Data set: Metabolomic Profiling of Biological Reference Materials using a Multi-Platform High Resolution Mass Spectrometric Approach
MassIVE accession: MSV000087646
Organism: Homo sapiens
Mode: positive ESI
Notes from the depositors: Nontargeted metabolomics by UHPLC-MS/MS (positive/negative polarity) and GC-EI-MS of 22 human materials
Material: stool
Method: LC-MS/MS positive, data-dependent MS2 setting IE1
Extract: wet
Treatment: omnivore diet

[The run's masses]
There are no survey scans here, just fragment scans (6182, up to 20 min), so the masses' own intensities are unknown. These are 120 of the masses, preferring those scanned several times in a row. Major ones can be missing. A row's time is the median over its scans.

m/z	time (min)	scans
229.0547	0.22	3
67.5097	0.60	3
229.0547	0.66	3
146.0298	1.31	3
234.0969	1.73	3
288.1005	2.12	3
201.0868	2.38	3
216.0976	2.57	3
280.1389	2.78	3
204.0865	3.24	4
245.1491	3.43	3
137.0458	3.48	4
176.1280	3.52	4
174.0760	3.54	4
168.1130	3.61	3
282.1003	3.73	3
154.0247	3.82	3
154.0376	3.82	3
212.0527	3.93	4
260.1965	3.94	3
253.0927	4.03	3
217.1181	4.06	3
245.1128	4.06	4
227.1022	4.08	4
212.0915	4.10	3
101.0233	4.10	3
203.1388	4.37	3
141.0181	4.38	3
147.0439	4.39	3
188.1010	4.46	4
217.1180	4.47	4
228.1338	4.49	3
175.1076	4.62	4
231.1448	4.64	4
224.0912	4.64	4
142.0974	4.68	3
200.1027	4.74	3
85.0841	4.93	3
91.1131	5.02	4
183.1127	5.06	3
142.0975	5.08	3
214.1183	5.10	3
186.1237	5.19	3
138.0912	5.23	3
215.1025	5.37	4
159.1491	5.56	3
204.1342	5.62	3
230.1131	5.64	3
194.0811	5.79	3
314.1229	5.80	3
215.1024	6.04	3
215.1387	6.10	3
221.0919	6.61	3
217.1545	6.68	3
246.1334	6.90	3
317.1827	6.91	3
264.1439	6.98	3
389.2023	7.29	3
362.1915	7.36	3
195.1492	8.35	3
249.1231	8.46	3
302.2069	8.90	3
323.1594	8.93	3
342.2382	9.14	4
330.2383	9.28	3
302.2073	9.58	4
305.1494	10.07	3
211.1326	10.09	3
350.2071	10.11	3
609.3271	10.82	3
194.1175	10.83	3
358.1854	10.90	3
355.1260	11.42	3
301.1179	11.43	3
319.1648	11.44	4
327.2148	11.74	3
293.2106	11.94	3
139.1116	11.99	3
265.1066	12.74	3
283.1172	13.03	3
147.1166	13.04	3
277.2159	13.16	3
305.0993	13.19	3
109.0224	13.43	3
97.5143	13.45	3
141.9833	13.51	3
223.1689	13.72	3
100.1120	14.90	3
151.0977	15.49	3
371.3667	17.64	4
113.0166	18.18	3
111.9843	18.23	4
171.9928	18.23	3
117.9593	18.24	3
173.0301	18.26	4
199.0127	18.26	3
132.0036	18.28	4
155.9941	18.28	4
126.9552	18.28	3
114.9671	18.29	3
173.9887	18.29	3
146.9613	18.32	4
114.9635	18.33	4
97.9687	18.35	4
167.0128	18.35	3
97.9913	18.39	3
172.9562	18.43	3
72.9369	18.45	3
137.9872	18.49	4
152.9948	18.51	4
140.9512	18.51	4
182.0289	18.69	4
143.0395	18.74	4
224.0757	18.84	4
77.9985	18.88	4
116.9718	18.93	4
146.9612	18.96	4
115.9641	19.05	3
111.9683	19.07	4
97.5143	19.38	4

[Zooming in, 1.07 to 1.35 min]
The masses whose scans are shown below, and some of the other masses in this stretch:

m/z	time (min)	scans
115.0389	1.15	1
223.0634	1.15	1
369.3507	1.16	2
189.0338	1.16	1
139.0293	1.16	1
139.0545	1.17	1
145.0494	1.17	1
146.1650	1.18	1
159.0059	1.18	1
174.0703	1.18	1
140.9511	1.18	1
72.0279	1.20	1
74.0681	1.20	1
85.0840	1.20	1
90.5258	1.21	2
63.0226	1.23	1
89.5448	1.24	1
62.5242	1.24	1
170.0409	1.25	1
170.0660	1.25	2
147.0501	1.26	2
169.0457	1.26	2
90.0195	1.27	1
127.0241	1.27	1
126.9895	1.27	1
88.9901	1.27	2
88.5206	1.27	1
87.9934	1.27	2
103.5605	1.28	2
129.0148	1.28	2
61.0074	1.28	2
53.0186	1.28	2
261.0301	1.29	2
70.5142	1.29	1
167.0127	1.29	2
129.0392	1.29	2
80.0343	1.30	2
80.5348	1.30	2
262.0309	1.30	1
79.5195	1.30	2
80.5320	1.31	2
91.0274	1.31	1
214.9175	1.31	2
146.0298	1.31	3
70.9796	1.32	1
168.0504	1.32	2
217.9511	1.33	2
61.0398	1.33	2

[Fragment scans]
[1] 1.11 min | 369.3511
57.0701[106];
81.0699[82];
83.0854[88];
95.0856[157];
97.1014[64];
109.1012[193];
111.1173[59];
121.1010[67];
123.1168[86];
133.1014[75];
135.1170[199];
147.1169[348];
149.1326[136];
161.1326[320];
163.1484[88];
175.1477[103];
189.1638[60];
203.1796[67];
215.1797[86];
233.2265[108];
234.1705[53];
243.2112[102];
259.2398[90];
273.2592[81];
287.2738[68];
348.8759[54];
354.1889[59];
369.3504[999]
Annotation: Ion formula C27H45+; adduct and structure open. Class: Steroids and steroid derivatives.
Annotated peaks: 57.0701 = C4H9+; 81.0699 = C6H9+; 83.0854 = C6H11+; 95.0856 = C7H11+; 97.1014 = C7H13+; 109.1012 = C8H13+; 111.1173 = C8H15+; 121.1010 = C9H13+; 123.1168 = C9H15+; 133.1014 = C10H13+; 135.1170 = C10H15+; 147.1169 = C11H15+; 149.1326 = C11H17+; 161.1326 = C12H17+; 163.1484 = C12H19+; 175.1477 = C13H19+; 189.1638 = C14H21+; 203.1796 = C15H23+; 215.1797 = C16H23+; 233.2265 = C17H29+; 243.2112 = C18H27+; 287.2738 = C21H35+ (loss of C6H10); 369.3504 = C27H45+ precursor

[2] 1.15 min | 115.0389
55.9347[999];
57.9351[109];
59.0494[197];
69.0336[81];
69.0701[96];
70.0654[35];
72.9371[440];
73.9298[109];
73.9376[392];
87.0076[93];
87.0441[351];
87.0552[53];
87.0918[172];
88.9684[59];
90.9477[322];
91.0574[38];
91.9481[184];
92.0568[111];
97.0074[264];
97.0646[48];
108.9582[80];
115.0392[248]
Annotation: Ion formula C5H7O3+; adduct and structure open. A better scan would help confirm this. Much of the strong signal is not assigned to this ion.

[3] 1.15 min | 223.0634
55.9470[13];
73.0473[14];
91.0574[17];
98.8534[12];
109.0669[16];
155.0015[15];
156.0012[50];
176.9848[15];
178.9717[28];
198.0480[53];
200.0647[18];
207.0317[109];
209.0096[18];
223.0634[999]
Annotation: Likely siloxane background ion.

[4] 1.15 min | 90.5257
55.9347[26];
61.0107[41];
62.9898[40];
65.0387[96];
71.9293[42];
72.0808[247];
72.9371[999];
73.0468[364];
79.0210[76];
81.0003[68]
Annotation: No confident match or formula.

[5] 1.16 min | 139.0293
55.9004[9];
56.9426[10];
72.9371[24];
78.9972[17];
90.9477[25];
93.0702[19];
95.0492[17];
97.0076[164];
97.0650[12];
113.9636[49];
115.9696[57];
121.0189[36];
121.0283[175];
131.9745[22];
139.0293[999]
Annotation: Precursor loses H2O to 121.0189.

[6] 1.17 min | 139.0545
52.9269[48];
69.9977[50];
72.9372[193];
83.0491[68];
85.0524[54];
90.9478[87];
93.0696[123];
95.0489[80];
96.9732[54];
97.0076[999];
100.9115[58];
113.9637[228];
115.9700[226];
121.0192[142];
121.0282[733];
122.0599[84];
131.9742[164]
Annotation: Reads as calcium adduct ion (CaC5H11N2+).

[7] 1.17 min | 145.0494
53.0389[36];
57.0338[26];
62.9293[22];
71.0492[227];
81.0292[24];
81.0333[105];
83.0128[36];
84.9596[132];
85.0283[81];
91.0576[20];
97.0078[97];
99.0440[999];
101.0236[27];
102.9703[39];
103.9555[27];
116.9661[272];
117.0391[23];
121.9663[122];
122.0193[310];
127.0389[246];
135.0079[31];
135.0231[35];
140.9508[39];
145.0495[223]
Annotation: Ion formula C6H9O4+; adduct and structure open.
Annotated peaks: 71.0492 = C4H7O+ (loss of C2H2O3); 81.0333 = C5H5O+ (loss of CH2O2 + H2O); 85.0283 = C4H5O2+ (loss of C2H4O2); 99.0440 = C5H7O2+ (loss of CH2O2); 127.0389 = C6H7O3+ (loss of H2O); 145.0495 = C6H9O4+ precursor

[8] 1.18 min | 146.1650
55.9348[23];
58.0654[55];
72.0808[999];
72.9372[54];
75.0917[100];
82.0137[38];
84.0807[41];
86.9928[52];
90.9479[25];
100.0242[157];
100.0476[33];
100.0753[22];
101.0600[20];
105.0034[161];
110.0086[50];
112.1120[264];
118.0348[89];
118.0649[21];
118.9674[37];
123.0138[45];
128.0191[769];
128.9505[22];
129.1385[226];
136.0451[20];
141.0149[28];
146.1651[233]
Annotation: spermidine, NCCCCNCCCN; C7H19N3, [M+H]+. No standard was run.

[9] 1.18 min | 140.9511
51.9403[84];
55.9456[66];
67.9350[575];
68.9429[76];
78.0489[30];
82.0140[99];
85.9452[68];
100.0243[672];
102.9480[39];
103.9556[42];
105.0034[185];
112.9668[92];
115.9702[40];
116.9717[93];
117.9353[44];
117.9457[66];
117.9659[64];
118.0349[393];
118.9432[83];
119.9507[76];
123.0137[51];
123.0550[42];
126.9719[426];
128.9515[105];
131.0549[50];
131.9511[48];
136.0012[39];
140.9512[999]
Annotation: Likely inorganic or metal-containing ion.

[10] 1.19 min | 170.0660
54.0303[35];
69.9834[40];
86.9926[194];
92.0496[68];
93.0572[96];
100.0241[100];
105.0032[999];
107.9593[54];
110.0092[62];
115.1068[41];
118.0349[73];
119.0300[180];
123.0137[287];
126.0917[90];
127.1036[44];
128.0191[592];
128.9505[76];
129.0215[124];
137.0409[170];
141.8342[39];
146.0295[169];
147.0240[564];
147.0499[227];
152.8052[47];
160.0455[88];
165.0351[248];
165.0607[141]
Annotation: Reads as magnesium adduct ion (MgC6H12NO3+). A better scan would help confirm this.

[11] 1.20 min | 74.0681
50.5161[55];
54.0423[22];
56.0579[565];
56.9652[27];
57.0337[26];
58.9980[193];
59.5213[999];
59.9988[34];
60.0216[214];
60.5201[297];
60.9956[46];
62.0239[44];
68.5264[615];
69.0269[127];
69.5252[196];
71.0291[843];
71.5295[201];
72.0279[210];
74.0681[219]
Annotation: Ion formula C4H9O+; adduct and structure open. What was isolated is the M+1 isotope of that ion.

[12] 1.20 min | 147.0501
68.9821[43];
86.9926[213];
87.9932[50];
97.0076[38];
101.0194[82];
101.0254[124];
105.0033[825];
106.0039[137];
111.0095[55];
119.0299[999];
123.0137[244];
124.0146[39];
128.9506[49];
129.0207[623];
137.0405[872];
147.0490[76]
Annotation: Reads as magnesium adduct ion (MgC4H11O4+).

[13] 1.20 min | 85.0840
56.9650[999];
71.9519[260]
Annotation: Best ion formula, uncertain: C5H10N+. What was isolated is the M+1 isotope of that ion.

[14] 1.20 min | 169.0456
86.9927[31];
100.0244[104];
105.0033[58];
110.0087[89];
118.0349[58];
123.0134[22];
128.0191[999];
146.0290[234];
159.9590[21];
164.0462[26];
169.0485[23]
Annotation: Reads as magnesium adduct ion (MgC5H9N2O3+).

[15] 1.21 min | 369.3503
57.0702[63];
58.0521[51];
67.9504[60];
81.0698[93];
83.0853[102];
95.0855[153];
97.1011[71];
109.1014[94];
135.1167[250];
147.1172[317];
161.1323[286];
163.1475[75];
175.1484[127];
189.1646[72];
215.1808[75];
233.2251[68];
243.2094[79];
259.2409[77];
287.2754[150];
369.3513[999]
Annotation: Ion formula C27H45+; adduct and structure open. Class: Steroids and steroid derivatives.
Annotated peaks: 57.0702 = C4H9+; 81.0698 = C6H9+; 83.0853 = C6H11+; 95.0855 = C7H11+; 97.1011 = C7H13+; 109.1014 = C8H13+; 135.1167 = C10H15+; 147.1172 = C11H15+; 161.1323 = C12H17+; 163.1475 = C12H19+; 175.1484 = C13H19+; 189.1646 = C14H21+; 369.3513 = C27H45+ precursor

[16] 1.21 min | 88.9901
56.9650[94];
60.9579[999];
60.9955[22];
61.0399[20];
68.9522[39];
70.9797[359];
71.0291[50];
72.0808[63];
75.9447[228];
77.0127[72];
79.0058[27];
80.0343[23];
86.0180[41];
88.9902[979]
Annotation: Likely inorganic or metal-containing ion.

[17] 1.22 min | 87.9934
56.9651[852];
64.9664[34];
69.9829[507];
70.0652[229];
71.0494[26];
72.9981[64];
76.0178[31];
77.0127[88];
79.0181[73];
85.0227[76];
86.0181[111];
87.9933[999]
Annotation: Likely inorganic or metal-containing ion. A better scan would help confirm this.

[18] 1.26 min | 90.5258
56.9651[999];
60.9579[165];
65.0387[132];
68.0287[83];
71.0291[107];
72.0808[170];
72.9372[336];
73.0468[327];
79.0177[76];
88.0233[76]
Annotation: Not annotated.

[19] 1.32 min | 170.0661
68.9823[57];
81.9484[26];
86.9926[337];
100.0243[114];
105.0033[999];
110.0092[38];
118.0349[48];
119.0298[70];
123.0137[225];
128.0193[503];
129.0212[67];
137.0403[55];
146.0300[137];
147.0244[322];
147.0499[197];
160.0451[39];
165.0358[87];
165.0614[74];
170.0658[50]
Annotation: Reads as magnesium adduct ion (MgC6H12NO3+).

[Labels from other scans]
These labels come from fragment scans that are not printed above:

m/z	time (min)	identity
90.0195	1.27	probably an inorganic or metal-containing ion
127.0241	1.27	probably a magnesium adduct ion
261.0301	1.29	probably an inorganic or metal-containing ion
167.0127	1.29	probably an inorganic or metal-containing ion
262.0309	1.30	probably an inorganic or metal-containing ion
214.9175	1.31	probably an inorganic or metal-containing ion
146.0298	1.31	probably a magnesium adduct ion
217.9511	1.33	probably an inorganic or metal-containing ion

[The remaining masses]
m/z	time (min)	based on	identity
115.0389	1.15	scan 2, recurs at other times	probably C5H7O3+ (the spectrum may be mixed) (perhaps background, or a peak's tail)
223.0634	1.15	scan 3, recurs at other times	probably a siloxane background ion (perhaps background, or a peak's tail)
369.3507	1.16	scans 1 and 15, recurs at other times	C27H45+ (perhaps background, or a peak's tail)
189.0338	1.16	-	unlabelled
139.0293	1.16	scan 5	unlabelled
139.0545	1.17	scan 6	probably a calcium adduct ion
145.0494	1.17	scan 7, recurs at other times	C6H9O4+ (perhaps background, or a peak's tail)
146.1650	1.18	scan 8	likely spermidine, C7H19N3 [M+H]+
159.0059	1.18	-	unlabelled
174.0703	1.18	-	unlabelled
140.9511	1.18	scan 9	probably an inorganic or metal-containing ion
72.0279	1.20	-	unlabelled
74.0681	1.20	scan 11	perhaps an isotope peak of C4H9O+
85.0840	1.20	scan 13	perhaps an isotope peak of C5H10N+
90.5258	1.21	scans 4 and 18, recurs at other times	unlabelled (perhaps background, or a peak's tail)
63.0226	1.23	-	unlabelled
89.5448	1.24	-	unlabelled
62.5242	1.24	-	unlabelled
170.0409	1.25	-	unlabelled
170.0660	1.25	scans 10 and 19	probably a magnesium adduct ion
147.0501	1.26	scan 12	probably a magnesium adduct ion
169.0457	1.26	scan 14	probably a magnesium adduct ion
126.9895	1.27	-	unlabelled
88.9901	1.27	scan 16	probably an inorganic or metal-containing ion
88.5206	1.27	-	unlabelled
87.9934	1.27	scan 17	probably an inorganic or metal-containing ion
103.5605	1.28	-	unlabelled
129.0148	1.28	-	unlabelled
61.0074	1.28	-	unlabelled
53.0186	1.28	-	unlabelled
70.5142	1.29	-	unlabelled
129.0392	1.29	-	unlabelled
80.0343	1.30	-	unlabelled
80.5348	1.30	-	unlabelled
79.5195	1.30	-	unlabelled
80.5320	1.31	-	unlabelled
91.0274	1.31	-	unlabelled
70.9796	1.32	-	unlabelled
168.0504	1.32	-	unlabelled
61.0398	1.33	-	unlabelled